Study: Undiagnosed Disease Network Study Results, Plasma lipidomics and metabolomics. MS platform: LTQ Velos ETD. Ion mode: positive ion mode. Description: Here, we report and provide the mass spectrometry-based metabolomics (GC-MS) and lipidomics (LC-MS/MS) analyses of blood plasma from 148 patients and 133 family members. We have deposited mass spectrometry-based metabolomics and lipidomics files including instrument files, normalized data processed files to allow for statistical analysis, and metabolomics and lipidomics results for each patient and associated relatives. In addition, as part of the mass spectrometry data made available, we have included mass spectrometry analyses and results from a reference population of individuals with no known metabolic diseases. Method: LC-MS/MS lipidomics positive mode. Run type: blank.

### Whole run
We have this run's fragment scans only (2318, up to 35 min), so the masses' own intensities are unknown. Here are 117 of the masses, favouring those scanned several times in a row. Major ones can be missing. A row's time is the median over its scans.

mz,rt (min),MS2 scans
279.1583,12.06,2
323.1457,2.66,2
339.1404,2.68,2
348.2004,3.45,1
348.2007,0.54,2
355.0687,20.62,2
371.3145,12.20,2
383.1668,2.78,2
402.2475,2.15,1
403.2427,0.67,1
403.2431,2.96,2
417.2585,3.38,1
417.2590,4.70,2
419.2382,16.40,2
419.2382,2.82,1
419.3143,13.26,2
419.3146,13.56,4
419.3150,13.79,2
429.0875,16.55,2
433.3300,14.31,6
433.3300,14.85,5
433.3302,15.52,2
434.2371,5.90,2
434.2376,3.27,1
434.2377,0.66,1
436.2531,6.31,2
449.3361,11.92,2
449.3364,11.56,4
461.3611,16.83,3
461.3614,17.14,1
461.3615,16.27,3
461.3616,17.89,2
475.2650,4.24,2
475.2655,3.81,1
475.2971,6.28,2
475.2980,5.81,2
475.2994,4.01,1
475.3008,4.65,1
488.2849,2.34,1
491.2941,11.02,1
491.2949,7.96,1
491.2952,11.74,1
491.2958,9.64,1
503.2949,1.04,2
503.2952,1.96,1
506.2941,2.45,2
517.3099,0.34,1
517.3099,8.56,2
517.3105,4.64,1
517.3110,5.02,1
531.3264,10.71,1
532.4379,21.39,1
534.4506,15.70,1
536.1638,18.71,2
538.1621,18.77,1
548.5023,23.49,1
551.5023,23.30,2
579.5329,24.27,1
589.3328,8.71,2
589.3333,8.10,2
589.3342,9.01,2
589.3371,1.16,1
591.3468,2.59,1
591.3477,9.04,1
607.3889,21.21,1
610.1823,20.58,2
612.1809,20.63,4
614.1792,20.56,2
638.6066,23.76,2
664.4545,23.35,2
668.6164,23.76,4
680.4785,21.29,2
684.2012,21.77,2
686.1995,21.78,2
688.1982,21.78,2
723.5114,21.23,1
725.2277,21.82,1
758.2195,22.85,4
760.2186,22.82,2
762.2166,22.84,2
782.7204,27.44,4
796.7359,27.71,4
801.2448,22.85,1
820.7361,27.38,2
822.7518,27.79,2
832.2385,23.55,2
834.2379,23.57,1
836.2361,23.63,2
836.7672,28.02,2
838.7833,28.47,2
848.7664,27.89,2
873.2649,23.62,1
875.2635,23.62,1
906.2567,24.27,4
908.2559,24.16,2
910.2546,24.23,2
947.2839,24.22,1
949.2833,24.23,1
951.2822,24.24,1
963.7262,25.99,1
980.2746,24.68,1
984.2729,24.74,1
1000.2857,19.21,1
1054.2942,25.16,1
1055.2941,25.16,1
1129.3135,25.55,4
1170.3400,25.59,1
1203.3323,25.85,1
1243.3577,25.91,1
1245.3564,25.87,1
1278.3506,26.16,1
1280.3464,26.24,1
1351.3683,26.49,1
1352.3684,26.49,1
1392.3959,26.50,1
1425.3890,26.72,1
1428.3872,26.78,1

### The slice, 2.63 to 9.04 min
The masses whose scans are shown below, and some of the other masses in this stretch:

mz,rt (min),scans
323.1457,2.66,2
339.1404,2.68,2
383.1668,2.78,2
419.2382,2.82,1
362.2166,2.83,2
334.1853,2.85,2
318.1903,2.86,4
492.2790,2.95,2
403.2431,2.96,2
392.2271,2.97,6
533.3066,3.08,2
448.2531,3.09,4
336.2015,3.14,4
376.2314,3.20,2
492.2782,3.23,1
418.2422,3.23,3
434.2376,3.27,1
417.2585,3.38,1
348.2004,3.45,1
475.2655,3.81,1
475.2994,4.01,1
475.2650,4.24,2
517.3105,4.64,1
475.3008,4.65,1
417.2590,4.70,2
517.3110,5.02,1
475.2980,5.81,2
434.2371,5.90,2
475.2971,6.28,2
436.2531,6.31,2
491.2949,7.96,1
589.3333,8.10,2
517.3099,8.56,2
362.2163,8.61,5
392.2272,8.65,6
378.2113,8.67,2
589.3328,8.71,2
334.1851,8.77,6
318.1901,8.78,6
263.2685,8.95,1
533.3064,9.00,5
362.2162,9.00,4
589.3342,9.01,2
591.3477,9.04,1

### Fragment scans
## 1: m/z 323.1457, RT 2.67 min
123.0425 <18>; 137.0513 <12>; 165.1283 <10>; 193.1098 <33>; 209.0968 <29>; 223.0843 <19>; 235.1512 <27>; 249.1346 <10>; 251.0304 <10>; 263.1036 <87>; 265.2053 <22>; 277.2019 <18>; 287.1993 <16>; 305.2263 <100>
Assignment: Best ion formula, uncertain: C15H24NaO6+. This scan alone may not settle the call. Some main peaks are unassigned, so the spectrum may be mixed.

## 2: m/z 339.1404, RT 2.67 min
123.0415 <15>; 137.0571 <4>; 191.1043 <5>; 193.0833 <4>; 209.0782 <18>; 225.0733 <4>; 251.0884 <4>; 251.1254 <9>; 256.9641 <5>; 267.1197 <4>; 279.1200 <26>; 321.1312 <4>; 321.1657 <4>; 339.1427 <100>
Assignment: Losses from the precursor: C2H4O2 to 279.1200, C6H10O4 to 193.0833. Candidate ion formulas, none certain: C15H24NaO7+, score 0.35. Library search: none.

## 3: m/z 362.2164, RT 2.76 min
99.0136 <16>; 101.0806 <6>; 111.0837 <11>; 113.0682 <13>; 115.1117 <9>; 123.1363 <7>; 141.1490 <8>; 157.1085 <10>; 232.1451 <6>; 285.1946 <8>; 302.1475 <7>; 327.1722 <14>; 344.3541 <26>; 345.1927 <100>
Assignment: The ion is C17H32NO7+. This scan alone may not settle the call.

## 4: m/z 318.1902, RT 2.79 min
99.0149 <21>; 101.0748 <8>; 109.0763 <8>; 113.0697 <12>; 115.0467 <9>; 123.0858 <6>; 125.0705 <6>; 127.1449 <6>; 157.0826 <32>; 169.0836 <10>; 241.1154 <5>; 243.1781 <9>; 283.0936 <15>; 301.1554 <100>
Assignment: The ion is C15H28NO6+. This scan alone may not settle the call. Some main peaks are unassigned, so the spectrum may be mixed.

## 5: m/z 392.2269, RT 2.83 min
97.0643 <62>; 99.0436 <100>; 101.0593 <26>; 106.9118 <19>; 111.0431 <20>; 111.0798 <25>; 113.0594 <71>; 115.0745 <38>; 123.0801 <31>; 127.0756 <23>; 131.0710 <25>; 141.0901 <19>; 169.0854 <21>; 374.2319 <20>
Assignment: Best ion formula, uncertain: C18H34NO8+. Estimated probability 0.64.
Peak assignments:
- 97.0643 C6H9O+
- 99.0436 C5H7O2+
- 101.0593 C5H9O2+
- 111.0431 C6H7O2+
- 111.0798 C7H11O+
- 113.0594 C6H9O2+
- 115.0745 C6H11O2+
- 123.0801 C8H11O+
- 127.0756 C7H11O2+
- 141.0901 C8H13O2+
- 169.0854 C9H13O3+

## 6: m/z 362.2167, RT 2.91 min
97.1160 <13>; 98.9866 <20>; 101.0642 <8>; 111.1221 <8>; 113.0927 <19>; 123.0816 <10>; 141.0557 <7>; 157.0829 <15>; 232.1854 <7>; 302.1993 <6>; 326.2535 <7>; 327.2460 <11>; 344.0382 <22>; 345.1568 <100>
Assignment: The ion is C17H32NO7+. This scan alone may not settle the call. Some main peaks are unassigned, so the spectrum may be mixed.

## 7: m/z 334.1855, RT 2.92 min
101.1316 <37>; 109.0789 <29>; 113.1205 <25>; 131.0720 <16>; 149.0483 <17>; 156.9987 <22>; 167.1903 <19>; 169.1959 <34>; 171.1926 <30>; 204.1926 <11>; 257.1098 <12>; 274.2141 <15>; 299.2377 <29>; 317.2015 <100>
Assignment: The ion is C15H28NO7+. This scan alone may not settle the call. Some main peaks are unassigned, so the spectrum may be mixed.

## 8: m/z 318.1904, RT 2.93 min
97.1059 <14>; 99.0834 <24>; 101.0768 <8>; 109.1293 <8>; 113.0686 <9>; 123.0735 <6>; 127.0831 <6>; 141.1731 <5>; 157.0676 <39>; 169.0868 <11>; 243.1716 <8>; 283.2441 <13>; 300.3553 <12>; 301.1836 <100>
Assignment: The ion is C15H28NO6+. This scan alone may not settle the call. Some main peaks are unassigned, so the spectrum may be mixed.

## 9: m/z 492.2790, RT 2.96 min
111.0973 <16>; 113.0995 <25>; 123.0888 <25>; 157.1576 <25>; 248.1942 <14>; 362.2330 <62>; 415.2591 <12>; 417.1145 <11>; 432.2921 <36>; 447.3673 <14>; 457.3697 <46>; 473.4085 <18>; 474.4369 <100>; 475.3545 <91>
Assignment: The ion is C23H42NO10+. This scan alone may not settle the call. Some main peaks are unassigned, so the spectrum may be mixed.

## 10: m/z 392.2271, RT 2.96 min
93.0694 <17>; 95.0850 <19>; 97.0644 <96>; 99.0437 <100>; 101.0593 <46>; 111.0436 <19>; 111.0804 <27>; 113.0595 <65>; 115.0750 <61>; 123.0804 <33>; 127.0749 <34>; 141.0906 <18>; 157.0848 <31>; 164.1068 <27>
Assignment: Best ion formula, uncertain: C18H34NO8+. Estimated probability 0.64.
Peak assignments:
- 93.0694 C7H9+
- 95.0850 C7H11+
- 97.0644 C6H9O+
- 99.0437 C5H7O2+
- 101.0593 C5H9O2+
- 111.0436 C6H7O2+
- 111.0804 C7H11O+
- 113.0595 C6H9O2+
- 115.0750 C6H11O2+
- 123.0804 C8H11O+
- 127.0749 C7H11O2+
- 141.0906 C8H13O2+
- 157.0848 C8H13O3+
- 164.1068 C10H14NO+

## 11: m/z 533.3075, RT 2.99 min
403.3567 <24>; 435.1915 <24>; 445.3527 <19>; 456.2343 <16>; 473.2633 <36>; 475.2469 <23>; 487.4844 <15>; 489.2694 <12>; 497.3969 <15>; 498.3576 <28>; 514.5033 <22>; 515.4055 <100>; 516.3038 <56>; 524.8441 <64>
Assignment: Best ion formula, uncertain: C28H46NaO8+. This scan alone may not settle the call. Some main peaks are unassigned, so the spectrum may be mixed.

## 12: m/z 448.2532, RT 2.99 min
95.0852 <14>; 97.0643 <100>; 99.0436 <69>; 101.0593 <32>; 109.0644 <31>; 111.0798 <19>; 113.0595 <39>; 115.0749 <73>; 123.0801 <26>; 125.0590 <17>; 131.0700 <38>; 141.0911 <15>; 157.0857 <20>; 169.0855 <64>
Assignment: Best ion formula, uncertain: C21H38NO9+. Estimated probability 0.59.
Peak assignments:
- 95.0852 C7H11+
- 97.0643 C6H9O+
- 99.0436 C5H7O2+
- 101.0593 C5H9O2+
- 109.0644 C7H9O+
- 111.0798 C7H11O+
- 113.0595 C6H9O2+
- 115.0749 C6H11O2+
- 123.0801 C8H11O+
- 125.0590 C7H9O2+
- 131.0700 C6H11O3+
- 141.0911 C8H13O2+
- 157.0857 C8H13O3+
- 169.0855 C9H13O3+

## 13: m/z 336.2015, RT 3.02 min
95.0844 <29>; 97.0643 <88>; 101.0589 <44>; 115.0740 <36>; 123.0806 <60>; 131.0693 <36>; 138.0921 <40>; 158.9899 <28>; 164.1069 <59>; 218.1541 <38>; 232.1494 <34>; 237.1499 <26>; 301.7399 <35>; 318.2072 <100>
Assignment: Best ion formula, uncertain: C15H30NO7+. This ion alone may not settle the call. Estimated probability 0.79.
Peak assignments:
- 95.0844 C7H11+
- 97.0643 C6H9O+
- 101.0589 C5H9O2+
- 123.0806 C8H11O+
- 131.0693 C6H11O3+
- 164.1069 C10H14NO+
- 218.1541 C14H20NO+

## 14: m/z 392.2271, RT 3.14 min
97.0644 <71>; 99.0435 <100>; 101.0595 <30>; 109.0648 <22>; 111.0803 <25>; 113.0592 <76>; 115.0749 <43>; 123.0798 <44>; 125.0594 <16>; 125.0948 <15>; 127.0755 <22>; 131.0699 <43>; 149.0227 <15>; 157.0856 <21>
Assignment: Best ion formula, uncertain: C18H34NO8+. Estimated probability 0.64.
Peak assignments:
- 97.0644 C6H9O+
- 99.0435 C5H7O2+
- 101.0595 C5H9O2+
- 109.0648 C7H9O+
- 111.0803 C7H11O+
- 113.0592 C6H9O2+
- 115.0749 C6H11O2+
- 123.0798 C8H11O+
- 125.0594 C7H9O2+
- 125.0948 C8H13O+
- 127.0755 C7H11O2+
- 131.0699 C6H11O3+
- 149.0227 C8H5O3+
- 157.0856 C8H13O3+

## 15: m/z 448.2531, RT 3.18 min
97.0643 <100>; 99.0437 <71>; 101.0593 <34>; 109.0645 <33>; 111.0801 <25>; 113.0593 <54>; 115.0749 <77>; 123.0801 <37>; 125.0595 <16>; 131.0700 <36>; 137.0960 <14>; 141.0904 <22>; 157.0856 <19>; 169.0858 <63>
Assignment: Best ion formula, uncertain: C21H38NO9+. Estimated probability 0.59.
Peak assignments:
- 97.0643 C6H9O+
- 99.0437 C5H7O2+
- 101.0593 C5H9O2+
- 109.0645 C7H9O+
- 111.0801 C7H11O+
- 113.0593 C6H9O2+
- 115.0749 C6H11O2+
- 123.0801 C8H11O+
- 125.0595 C7H9O2+
- 131.0700 C6H11O3+
- 137.0960 C9H13O+
- 141.0904 C8H13O2+
- 157.0856 C8H13O3+
- 169.0858 C9H13O3+

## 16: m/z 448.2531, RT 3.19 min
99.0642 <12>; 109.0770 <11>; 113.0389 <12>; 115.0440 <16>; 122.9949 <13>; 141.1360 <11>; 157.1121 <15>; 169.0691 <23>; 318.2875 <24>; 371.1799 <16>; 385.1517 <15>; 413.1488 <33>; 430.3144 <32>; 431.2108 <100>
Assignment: Best ion formula, uncertain: C21H38NO9+. This scan alone may not settle the call.

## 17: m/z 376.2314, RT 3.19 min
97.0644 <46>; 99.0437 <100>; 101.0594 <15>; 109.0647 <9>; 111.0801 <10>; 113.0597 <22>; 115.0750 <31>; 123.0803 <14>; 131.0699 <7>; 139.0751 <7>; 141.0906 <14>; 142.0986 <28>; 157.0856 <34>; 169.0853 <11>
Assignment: Likely formula C18H30O7 ([M+NH4]+, ion C18H34NO7+). This scan alone may not settle the call. Estimated probability 0.75.
Peak assignments:
- 97.0644 C6H9O+
- 99.0437 C5H7O2+
- 101.0594 C5H9O2+
- 109.0647 C7H9O+
- 111.0801 C7H11O+
- 113.0597 C6H9O2+
- 115.0750 C6H11O2+
- 123.0803 C8H11O+
- 131.0699 C6H11O3+
- 139.0751 C8H11O2+
- 141.0906 C8H13O2+
- 157.0856 C8H13O3+
- 169.0853 C9H13O3+

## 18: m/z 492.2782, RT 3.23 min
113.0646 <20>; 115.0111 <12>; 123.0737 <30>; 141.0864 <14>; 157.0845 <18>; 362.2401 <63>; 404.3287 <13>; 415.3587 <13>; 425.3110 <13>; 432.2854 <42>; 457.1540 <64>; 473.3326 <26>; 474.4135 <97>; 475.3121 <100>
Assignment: Best ion formula, uncertain: C23H42NO10+. This scan alone may not settle the call. Some main peaks are unassigned, so the spectrum may be mixed.

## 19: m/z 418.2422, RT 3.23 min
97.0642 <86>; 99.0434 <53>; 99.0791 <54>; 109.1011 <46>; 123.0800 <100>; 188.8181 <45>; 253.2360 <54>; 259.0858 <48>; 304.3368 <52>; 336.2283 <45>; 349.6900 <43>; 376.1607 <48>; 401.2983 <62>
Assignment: The ion is C20H36NO8+. This scan alone may not settle the call.

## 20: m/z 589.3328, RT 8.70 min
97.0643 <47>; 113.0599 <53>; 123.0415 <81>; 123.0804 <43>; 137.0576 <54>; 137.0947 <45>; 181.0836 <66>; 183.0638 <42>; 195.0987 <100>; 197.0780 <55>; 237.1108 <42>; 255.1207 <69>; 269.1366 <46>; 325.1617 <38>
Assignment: Best ion formula, uncertain: C31H50NaO9+. Estimated probability 0.58.
Peak assignments:
- 97.0643 C6H9O+
- 113.0599 C6H9O2+
- 123.0415 C5H8NaO2+
- 123.0804 C8H11O+
- 137.0576 C6H10NaO2+
- 181.0836 C8H14NaO3+
- 183.0638 C9H11O4+
- 195.0987 C9H16NaO3+
- 197.0780 C8H14NaO4+
- 237.1108 C13H17O4+
- 255.1207 C11H20NaO5+
- 269.1366 C14H21O5+
- 325.1617 C15H26NaO6+
Chance of each structure for C31H50O9 [M+Na]+:
- Rebecsinib, CCC(OC)C(C)C1OC1C(O)C(C)C=CC=C(C)C1OC(=O)CC(O)CCC(C)(O)C(OC(C)=O)C=CC1C 0.19
- none of these 0.81

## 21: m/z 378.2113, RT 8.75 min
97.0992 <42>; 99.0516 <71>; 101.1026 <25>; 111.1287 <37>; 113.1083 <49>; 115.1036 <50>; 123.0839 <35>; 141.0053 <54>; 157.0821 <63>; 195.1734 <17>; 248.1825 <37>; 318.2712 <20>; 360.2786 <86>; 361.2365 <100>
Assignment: Best ion formula, uncertain: C17H32NO8+. This scan alone may not settle the call. Some main peaks are unassigned, so the spectrum may be mixed.

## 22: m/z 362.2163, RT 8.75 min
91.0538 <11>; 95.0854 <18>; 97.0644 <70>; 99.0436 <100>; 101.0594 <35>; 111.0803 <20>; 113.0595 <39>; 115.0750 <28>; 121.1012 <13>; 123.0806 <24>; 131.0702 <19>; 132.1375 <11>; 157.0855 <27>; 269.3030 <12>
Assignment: Likely formula C17H28O7 ([M+NH4]+, ion C17H32NO7+). Estimated probability 0.78.
Peak assignments:
- 91.0538 C7H7+
- 95.0854 C7H11+
- 97.0644 C6H9O+
- 99.0436 C5H7O2+
- 101.0594 C5H9O2+
- 111.0803 C7H11O+
- 113.0595 C6H9O2+
- 115.0750 C6H11O2+
- 121.1012 C9H13+
- 123.0806 C8H11O+
- 131.0702 C6H11O3+
- 157.0855 C8H13O3+

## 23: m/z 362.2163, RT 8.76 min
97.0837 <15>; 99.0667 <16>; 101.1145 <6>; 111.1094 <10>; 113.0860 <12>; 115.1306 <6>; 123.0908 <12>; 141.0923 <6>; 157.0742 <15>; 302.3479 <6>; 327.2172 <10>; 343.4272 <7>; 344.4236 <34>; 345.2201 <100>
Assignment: The ion is C17H32NO7+. This scan alone may not settle the call. Some main peaks are unassigned, so the spectrum may be mixed.

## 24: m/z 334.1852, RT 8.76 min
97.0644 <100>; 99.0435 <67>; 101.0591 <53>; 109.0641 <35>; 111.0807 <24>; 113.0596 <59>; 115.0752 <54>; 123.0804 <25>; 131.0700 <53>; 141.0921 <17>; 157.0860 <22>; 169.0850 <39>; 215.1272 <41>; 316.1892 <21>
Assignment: Best ion formula, uncertain: C15H28NO7+. This spectrum alone may not be enough to confirm it. Estimated probability 0.79.
Peak assignments:
- 97.0644 C6H9O+
- 99.0435 C5H7O2+
- 101.0591 C5H9O2+
- 109.0641 C7H9O+
- 111.0807 C7H11O+
- 113.0596 C6H9O2+
- 115.0752 C6H11O2+
- 123.0804 C8H11O+
- 131.0700 C6H11O3+
- 157.0860 C8H13O3+
- 169.0850 C9H13O3+
- 215.1272 C11H19O4+

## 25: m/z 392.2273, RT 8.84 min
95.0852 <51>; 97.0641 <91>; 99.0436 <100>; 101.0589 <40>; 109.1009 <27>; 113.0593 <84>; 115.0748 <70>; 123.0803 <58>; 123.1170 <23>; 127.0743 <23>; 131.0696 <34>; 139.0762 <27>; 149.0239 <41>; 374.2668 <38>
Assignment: Best ion formula, uncertain: C18H34NO8+. Estimated probability 0.64.
Peak assignments:
- 95.0852 C7H11+
- 97.0641 C6H9O+
- 99.0436 C5H7O2+
- 101.0589 C5H9O2+
- 109.1009 C8H13+
- 113.0593 C6H9O2+
- 115.0748 C6H11O2+
- 123.0803 C8H11O+
- 123.1170 C9H15+
- 127.0743 C7H11O2+
- 131.0696 C6H11O3+

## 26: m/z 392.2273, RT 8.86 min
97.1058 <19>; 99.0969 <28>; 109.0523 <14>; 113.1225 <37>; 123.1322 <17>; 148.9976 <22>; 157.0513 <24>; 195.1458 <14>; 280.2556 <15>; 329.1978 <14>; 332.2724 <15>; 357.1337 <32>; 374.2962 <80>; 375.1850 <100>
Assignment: Best ion formula, uncertain: C18H34NO8+. This scan alone may not settle the call. Some main peaks are unassigned, so the spectrum may be mixed.

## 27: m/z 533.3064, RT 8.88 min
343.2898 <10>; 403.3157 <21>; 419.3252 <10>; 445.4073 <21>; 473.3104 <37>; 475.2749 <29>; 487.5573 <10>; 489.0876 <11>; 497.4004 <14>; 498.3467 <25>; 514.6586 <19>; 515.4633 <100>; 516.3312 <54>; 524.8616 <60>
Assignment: Best ion formula, uncertain: C28H46NaO8+. This scan alone may not settle the call. Some main peaks are unassigned, so the spectrum may be mixed.

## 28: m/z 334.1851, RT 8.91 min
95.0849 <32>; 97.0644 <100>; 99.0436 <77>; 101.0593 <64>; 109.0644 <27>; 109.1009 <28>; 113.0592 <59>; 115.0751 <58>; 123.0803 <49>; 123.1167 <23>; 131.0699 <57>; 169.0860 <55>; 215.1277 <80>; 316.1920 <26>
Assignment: Best ion formula, uncertain: C15H28NO7+. This spectrum alone may not be enough to confirm it. Estimated probability 0.81.
Peak assignments:
- 95.0849 C7H11+
- 97.0644 C6H9O+
- 99.0436 C5H7O2+
- 101.0593 C5H9O2+
- 109.0644 C7H9O+
- 109.1009 C8H13+
- 113.0592 C6H9O2+
- 115.0751 C6H11O2+
- 123.0803 C8H11O+
- 123.1167 C9H15+
- 131.0699 C6H11O3+
- 169.0860 C9H13O3+
- 215.1277 C11H19O4+

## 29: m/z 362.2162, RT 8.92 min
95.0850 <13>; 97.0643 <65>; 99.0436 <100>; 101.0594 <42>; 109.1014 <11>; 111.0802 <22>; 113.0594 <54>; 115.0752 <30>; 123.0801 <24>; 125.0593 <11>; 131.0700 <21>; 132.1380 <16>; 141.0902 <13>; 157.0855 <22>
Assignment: Likely formula C17H28O7 ([M+NH4]+, ion C17H32NO7+). Estimated probability 0.80.
Peak assignments:
- 95.0850 C7H11+
- 97.0643 C6H9O+
- 99.0436 C5H7O2+
- 101.0594 C5H9O2+
- 109.1014 C8H13+
- 111.0802 C7H11O+
- 113.0594 C6H9O2+
- 115.0752 C6H11O2+
- 123.0801 C8H11O+
- 125.0593 C7H9O2+
- 131.0700 C6H11O3+
- 141.0902 C8H13O2+
- 157.0855 C8H13O3+

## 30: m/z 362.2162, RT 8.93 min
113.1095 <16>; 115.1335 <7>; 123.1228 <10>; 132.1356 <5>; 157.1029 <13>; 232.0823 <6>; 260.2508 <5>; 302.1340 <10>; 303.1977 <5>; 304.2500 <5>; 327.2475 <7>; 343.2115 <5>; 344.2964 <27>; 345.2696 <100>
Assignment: The ion is C17H32NO7+. This scan alone may not settle the call. Some main peaks are unassigned, so the spectrum may be mixed.

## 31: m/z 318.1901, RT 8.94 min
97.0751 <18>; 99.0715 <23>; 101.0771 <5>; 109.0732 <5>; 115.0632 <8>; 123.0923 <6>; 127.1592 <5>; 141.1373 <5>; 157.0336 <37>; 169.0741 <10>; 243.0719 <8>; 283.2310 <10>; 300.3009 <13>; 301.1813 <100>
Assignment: The ion is C15H28NO6+. This scan alone may not settle the call. Some main peaks are unassigned, so the spectrum may be mixed.

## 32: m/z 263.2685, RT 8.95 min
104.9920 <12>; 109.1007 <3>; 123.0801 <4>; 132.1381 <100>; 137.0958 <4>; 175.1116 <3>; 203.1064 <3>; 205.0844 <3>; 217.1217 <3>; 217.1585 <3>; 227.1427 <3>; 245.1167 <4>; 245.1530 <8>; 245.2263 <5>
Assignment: Best ion formula, uncertain: C14H35N2O2+. Estimated probability 0.74.
Peak assignments:
- 132.1381 C7H18NO+

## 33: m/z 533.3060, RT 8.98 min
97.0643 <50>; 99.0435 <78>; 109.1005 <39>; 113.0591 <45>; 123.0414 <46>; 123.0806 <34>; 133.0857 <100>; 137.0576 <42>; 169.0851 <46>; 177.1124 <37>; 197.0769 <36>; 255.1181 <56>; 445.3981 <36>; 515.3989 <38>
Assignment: Best ion formula, uncertain: C28H46NaO8+. This scan alone may not settle the call. Estimated probability 0.65.
Peak assignments:
- 97.0643 C6H9O+
- 99.0435 C5H7O2+
- 109.1005 C8H13+
- 113.0591 C6H9O2+
- 123.0414 C5H8NaO2+
- 123.0806 C8H11O+
- 137.0576 C6H10NaO2+
- 169.0851 C9H13O3+
- 197.0769 C8H14NaO4+

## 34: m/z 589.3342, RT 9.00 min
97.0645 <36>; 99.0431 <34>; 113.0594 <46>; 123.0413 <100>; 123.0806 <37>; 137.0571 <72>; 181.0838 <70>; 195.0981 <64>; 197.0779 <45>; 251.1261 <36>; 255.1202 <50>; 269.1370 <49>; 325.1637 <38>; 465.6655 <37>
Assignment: Fragments with one fitting formula: 123.0806 C8H11O+, 113.0594 C6H9O2+, 97.0645 C6H9O+. Candidate ion formulas, none certain: C31H50NaO9+, score 0.18. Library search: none.

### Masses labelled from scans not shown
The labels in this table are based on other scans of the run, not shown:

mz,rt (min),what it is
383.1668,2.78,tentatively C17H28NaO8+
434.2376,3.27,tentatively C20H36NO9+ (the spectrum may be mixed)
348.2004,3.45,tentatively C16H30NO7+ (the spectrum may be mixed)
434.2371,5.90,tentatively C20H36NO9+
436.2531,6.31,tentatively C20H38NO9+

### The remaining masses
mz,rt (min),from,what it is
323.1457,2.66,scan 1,tentatively C15H24NaO6+ (the spectrum may be mixed)
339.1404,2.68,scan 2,unknown
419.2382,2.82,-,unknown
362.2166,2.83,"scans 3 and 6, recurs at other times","probably C17H32NO7+ (perhaps background, or a peak's tail)"
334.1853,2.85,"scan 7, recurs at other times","probably C15H28NO7+ (the spectrum may be mixed) (perhaps background, or a peak's tail)"
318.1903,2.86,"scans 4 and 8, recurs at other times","probably C15H28NO6+ (the spectrum may be mixed) (perhaps background, or a peak's tail)"
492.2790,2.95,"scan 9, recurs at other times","probably C23H42NO10+ (the spectrum may be mixed) (perhaps background, or a peak's tail)"
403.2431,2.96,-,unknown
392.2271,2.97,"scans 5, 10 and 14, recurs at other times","tentatively C18H34NO8+ (perhaps background, or a peak's tail)"
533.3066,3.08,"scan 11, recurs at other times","tentatively C28H46NaO8+ (the spectrum may be mixed) (perhaps background, or a peak's tail)"
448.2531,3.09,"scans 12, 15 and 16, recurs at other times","tentatively C21H38NO9+ (perhaps background, or a peak's tail)"
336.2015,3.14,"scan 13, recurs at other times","tentatively C15H30NO7+ (perhaps background, or a peak's tail)"
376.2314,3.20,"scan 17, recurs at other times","probably C18H30O7 [M+NH4]+ (perhaps background, or a peak's tail)"
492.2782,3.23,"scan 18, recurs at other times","tentatively C23H42NO10+ (the spectrum may be mixed) (perhaps background, or a peak's tail)"
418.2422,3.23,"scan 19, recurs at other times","probably C20H36NO8+ (perhaps background, or a peak's tail)"
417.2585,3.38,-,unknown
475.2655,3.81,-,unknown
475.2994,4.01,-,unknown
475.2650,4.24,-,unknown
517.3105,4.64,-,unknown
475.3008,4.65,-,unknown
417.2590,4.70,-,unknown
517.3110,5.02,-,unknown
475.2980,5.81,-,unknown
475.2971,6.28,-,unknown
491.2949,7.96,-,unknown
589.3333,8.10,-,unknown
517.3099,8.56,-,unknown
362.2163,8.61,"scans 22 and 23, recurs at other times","probably C17H28O7 [M+NH4]+ (perhaps background, or a peak's tail)"
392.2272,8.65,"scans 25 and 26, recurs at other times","tentatively C18H34NO8+ (perhaps background, or a peak's tail)"
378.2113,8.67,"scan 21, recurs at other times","tentatively C17H32NO8+ (the spectrum may be mixed) (perhaps background, or a peak's tail)"
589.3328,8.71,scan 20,tentatively C31H50NaO9+
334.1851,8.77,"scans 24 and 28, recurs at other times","tentatively C15H28NO7+ (perhaps background, or a peak's tail)"
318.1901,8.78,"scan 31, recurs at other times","probably C15H28NO6+ (the spectrum may be mixed) (perhaps background, or a peak's tail)"
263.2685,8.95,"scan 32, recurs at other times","tentatively C14H35N2O2+ (perhaps background, or a peak's tail)"
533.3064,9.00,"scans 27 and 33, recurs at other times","tentatively C28H46NaO8+ (the spectrum may be mixed) (perhaps background, or a peak's tail)"
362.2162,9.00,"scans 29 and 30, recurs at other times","probably C17H28O7 [M+NH4]+ (perhaps background, or a peak's tail)"
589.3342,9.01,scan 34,unknown
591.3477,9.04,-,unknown